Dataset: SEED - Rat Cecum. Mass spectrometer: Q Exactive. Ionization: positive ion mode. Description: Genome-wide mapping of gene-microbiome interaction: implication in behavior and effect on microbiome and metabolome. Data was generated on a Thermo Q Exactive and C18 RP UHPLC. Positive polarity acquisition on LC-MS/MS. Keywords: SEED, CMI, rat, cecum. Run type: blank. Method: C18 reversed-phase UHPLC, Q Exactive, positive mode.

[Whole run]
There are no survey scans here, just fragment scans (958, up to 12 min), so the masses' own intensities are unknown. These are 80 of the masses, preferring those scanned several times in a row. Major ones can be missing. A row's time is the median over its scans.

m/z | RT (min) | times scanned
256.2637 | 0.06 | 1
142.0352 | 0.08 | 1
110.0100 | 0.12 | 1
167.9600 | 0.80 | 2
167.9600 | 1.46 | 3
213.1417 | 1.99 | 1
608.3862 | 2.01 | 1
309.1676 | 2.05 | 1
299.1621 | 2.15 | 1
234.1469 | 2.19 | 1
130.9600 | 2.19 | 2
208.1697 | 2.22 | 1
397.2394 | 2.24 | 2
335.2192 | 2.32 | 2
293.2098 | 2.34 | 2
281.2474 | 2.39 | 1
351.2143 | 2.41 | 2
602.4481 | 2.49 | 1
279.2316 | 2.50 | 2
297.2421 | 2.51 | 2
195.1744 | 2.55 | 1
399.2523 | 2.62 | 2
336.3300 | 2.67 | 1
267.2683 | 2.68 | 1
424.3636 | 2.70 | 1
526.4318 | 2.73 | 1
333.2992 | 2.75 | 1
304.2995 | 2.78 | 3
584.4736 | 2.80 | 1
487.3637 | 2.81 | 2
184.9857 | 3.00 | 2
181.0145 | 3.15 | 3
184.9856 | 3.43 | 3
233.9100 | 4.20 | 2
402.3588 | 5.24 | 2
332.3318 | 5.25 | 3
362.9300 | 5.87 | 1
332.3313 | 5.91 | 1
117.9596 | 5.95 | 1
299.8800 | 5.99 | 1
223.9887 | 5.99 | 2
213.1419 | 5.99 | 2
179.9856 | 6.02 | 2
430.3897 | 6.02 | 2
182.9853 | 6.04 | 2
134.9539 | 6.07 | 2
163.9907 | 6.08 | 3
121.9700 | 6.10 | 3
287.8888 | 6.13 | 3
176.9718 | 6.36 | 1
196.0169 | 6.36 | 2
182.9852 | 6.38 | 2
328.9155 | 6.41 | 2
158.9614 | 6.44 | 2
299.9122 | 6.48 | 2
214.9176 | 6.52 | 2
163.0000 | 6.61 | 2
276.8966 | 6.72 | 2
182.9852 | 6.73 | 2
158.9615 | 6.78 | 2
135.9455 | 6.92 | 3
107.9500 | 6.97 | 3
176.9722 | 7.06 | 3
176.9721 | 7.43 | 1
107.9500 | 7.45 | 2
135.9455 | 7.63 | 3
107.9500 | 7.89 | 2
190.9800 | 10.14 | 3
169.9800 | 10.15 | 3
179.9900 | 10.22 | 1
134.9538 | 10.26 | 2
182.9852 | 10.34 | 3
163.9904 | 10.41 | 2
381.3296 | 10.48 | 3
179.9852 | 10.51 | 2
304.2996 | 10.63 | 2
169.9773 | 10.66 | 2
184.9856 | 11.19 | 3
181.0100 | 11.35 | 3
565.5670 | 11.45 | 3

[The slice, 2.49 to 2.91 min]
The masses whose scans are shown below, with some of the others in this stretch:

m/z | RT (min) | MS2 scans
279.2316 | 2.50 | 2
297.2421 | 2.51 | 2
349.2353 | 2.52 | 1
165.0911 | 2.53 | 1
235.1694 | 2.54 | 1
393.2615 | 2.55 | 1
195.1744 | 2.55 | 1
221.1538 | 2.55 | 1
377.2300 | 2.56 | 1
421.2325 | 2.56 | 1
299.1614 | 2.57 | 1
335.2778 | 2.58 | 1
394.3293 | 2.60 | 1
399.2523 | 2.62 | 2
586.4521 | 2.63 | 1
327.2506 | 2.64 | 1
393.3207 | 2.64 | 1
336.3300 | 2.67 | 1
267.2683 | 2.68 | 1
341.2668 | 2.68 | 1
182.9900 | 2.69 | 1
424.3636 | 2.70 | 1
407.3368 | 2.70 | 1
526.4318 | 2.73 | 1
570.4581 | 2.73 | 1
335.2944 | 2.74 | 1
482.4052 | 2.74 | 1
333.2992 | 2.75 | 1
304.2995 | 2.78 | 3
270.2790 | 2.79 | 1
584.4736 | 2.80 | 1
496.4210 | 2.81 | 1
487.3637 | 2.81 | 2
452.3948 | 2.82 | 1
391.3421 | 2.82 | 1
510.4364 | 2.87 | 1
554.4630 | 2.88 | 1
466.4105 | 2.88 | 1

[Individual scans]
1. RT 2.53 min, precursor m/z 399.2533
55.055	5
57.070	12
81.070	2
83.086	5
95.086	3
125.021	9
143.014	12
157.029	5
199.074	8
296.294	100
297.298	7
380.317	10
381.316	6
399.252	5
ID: Ion formula probably C25H35O4+. A better scan would help confirm this. Some main peaks are unassigned, so the spectrum may be mixed.

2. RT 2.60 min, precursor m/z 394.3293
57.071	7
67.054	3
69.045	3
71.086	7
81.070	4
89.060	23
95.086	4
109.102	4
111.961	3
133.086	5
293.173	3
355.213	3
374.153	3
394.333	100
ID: Formula: undetermined. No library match.

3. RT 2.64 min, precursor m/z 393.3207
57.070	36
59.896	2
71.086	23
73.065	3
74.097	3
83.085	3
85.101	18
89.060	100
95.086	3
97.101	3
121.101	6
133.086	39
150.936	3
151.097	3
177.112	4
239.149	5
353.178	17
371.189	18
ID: Tentatively 2-[2-[2-[2-(2-undecoxyethoxy)ethoxy]ethoxy]ethoxy]ethanol, CCCCCCCCCCCOCCOCCOCCOCCOCCO or a related isomer (C21H44O6, [M+H]+). Likely class: Organooxygen compounds.
Peaks: 239.149 C10H23O6+ (C11H22 lost); 121.101 C9H13+; 85.101 C6H13+; 71.086 C5H11+; 57.070 C4H9+

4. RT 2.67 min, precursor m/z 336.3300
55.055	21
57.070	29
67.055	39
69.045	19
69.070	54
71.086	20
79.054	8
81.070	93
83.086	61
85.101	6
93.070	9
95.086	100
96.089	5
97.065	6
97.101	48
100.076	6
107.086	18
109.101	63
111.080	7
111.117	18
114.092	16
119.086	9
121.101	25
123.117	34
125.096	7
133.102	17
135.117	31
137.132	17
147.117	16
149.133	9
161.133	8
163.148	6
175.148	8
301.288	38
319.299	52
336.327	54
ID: Formula: undetermined. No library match.

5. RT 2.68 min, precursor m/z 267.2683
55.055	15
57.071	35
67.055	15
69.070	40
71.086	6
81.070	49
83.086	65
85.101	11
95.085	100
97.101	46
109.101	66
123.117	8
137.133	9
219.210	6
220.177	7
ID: A weak lead: FOH 18:2, C18H34O, [M+H]+.
Peaks: 219.210 C16H27+; 137.133 C10H17+ (C8H18O lost); 123.117 C9H15+ (C9H20O lost); 109.101 C8H13+ (C10H22O lost); 97.101 C7H13+ (C11H22O lost); 95.085 C7H11+ (C11H24O lost); 85.101 C6H13+ (C12H22O lost); 83.086 C6H11+ (C12H24O lost); 81.070 C6H9+ (C12H26O lost); 71.086 C5H11+ (C13H24O lost); 69.070 C5H9+ (C13H26O lost); 67.055 C5H7+; 57.071 C4H9+; 55.055 C4H7+

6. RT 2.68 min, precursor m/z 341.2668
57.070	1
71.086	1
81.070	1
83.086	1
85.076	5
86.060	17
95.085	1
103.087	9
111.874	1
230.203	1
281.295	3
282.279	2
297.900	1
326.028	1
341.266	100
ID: Ion formula probably C18H38NaO4+. This ion alone may not settle the call.

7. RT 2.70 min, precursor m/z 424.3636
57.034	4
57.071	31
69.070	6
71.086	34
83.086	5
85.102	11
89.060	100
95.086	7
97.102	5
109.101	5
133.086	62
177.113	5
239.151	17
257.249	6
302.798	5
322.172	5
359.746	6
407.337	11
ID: Tentatively Laureth-5, CCCCCCCCCCCCOCCOCCOCCOCCOCCO or a related isomer (C22H46O6, [M+NH4]+).
Peaks: 407.337 C22H47O6+ (NH3 lost); 109.101 C8H13+; 97.102 C7H13+; 95.086 C7H11+; 85.102 C6H13+; 83.086 C6H11+; 71.086 C5H11+; 69.070 C5H9+; 57.071 C4H9+; 57.034 C3H5O+

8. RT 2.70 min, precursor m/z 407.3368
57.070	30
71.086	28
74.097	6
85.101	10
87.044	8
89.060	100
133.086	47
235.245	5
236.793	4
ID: Comes out with scan 7, and the two masses fit one molecule, C22H46O6, as [M+NH4]+ there and [M+H]+ here. C22H46O6, [M+H]+: Laureth-5 or an isomer (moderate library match). CCCCCCCCCCCCOCCOCCOCCOCCOCCO Branching and double-bond position are not determined by this spectrum. Class: Organic oxygen compounds / Organooxygen compounds.
Peaks: 87.044 C4H7O2+; 85.101 C6H13+; 71.086 C5H11+; 57.070 C4H9+

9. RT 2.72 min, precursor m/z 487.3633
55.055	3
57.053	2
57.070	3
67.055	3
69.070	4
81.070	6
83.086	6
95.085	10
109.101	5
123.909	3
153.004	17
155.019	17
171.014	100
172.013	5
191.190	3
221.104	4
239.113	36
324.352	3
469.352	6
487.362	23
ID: Ion formula probably C25H52NaO7+. This ion alone may not settle the call. Some main peaks are unassigned, so the spectrum may be mixed.

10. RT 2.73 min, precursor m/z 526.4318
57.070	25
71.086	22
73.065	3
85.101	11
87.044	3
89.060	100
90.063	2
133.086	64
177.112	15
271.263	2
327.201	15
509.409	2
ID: [M+NH4]+ of C27H56O8; probably CCCCCCCCCCCCCOCCOCCOCCOCCOCCOCCOCCO or a near isomer. Likely class: Organooxygen compounds.
Peaks: 327.201 C14H31O8+ (C13H29N lost); 85.101 C6H13+; 71.086 C5H11+; 57.070 C4H9+

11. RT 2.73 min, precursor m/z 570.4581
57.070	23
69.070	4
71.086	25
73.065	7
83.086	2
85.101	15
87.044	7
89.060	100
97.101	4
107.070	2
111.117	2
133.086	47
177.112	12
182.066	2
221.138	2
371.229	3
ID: Tentatively CCCCCCCCCCCCCOCCOCCOCCOCCOCCOCCOCCOCCO or a related isomer (C29H60O9, [M+NH4]+). Likely class: Organooxygen compounds.
Chance of each structure for C29H60O9 [M+NH4]+: CCCCCCCCCCCCCOCCOCCOCCOCCOCCOCCOCCOCCO 41%; CC(C)CCCCCCCCCCOCCOCCOCCOCCOCCOCCOCCOCCO 10%; not listed 49%
Peaks: 177.112 C8H17O4+; 133.086 C6H13O3+; 89.060 C4H9O2+; 87.044 C4H7O2+; 85.101 C6H13+; 73.065 C4H9O+; 71.086 C5H11+; 57.070 C4H9+

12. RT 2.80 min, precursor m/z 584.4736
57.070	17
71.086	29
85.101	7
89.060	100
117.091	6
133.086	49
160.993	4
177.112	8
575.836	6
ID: Tentatively CCCCCCCCCCCCCCOCCOCCOCCOCCOCCOCCOCCOCCO or a related isomer (C30H62O9, [M+NH4]+). Likely class: Organooxygen compounds.
Peaks: 177.112 C8H17O4+; 133.086 C6H13O3+; 117.091 C6H13O2+; 89.060 C4H9O2+; 85.101 C6H13+; 71.086 C5H11+; 57.070 C4H9+

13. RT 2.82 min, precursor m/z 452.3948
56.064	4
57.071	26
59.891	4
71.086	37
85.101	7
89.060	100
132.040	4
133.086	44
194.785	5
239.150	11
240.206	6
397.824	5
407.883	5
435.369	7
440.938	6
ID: Tentatively CCCCCCCCCCCCCCOCCOCCOCCOCCOCCO or a related isomer (C24H50O6, [M+NH4]+). Likely class: Organooxygen compounds.
Peaks: 435.369 C24H51O6+ (NH3 lost); 239.150 C10H23O6+; 85.101 C6H13+; 71.086 C5H11+; 57.071 C4H9+

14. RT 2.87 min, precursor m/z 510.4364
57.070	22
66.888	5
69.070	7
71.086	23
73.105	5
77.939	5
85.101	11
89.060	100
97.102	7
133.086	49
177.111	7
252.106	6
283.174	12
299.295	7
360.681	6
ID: Tentatively CCCCCCCCCCCCCCCOCCOCCOCCOCCOCCOCCO or a related isomer (C27H56O7, [M+NH4]+). Likely class: Organooxygen compounds.
Peaks: 283.174 C12H27O7+; 97.102 C7H13+; 85.101 C6H13+; 71.086 C5H11+; 69.070 C5H9+; 57.070 C4H9+

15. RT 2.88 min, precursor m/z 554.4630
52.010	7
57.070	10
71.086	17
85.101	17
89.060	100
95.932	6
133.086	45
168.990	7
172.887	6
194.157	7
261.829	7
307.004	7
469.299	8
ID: Tentatively CCCCCCCCCCCCCCCOCCOCCOCCOCCOCCOCCOCCO or a related isomer (C29H60O8, [M+NH4]+). Likely class: Organooxygen compounds.
Peaks: 85.101 C6H13+; 71.086 C5H11+; 57.070 C4H9+

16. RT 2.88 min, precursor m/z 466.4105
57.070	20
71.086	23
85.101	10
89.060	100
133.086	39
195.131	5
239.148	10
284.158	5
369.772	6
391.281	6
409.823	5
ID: Tentatively CCCCCCCCCCCCCCCOCCOCCOCCOCCOCCO or a related isomer (C25H52O6, [M+NH4]+).
Peaks: 239.148 C10H23O6+; 85.101 C6H13+; 71.086 C5H11+; 57.070 C4H9+

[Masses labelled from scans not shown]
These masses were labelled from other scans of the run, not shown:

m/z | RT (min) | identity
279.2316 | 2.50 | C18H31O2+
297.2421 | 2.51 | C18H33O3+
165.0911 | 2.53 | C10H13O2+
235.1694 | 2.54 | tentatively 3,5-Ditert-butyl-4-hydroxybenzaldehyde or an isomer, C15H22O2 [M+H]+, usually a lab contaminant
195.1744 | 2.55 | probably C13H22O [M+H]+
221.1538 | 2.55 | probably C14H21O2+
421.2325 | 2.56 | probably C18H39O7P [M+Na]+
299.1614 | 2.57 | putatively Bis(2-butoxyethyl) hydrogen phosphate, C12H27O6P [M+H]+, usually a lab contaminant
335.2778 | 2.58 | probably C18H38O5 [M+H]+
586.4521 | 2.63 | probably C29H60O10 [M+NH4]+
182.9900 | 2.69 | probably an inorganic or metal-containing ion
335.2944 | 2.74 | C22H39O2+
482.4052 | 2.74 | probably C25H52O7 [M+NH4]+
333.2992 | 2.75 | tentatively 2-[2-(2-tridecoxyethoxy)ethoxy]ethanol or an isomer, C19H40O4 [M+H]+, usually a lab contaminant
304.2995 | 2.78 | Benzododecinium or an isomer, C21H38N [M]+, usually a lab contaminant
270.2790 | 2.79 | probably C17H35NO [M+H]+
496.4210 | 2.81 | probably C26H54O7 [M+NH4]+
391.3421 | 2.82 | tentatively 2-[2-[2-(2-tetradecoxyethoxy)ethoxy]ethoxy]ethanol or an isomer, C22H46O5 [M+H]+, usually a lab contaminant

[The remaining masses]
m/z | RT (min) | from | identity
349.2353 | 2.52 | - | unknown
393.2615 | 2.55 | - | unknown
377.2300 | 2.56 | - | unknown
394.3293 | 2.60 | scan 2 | unknown
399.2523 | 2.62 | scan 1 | tentatively C25H35O4+ (the spectrum may be mixed)
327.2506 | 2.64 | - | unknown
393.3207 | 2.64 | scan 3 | tentatively 2-[2-[2-[2-(2-undecoxyethoxy)ethoxy]ethoxy]ethoxy]ethanol or an isomer, C21H44O6 [M+H]+, usually a lab contaminant
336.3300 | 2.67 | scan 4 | unknown
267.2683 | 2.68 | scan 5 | tentatively FOH 18:2, C18H34O [M+H]+
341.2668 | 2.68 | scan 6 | tentatively C18H38NaO4+
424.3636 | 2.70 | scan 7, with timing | probably [M+NH4]+ of the molecule that gives 407.3368 (tentatively Laureth-5 or an isomer), usually a lab contaminant
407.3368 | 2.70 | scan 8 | tentatively Laureth-5 or an isomer, C22H46O6 [M+H]+, usually a lab contaminant
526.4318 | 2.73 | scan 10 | likely CCCCCCCCCCCCCOCCOCCOCCOCCOCCOCCOCCO or an isomer, C27H56O8 [M+NH4]+, usually a lab contaminant
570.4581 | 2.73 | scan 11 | tentatively CCCCCCCCCCCCCOCCOCCOCCOCCOCCOCCOCCOCCO or an isomer, C29H60O9 [M+NH4]+, usually a lab contaminant
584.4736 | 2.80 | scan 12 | tentatively CCCCCCCCCCCCCCOCCOCCOCCOCCOCCOCCOCCOCCO or an isomer, C30H62O9 [M+NH4]+, usually a lab contaminant
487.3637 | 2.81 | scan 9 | tentatively C25H52NaO7+ (the spectrum may be mixed)
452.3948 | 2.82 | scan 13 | tentatively CCCCCCCCCCCCCCOCCOCCOCCOCCOCCO or an isomer, C24H50O6 [M+NH4]+, usually a lab contaminant
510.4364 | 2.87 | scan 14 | tentatively CCCCCCCCCCCCCCCOCCOCCOCCOCCOCCOCCO or an isomer, C27H56O7 [M+NH4]+, usually a lab contaminant
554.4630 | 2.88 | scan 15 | tentatively CCCCCCCCCCCCCCCOCCOCCOCCOCCOCCOCCOCCO or an isomer, C29H60O8 [M+NH4]+, usually a lab contaminant
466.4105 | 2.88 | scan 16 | tentatively CCCCCCCCCCCCCCCOCCOCCOCCOCCOCCO or an isomer, C25H52O6 [M+NH4]+, usually a lab contaminant

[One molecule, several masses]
- At 2.70 min, 2 masses probably come from one molecule, tentatively Laureth-5 or an isomer (C22H46O6), usually a lab contaminant: 407.3368 [M+H]+ and 424.3636 [M+NH4]+.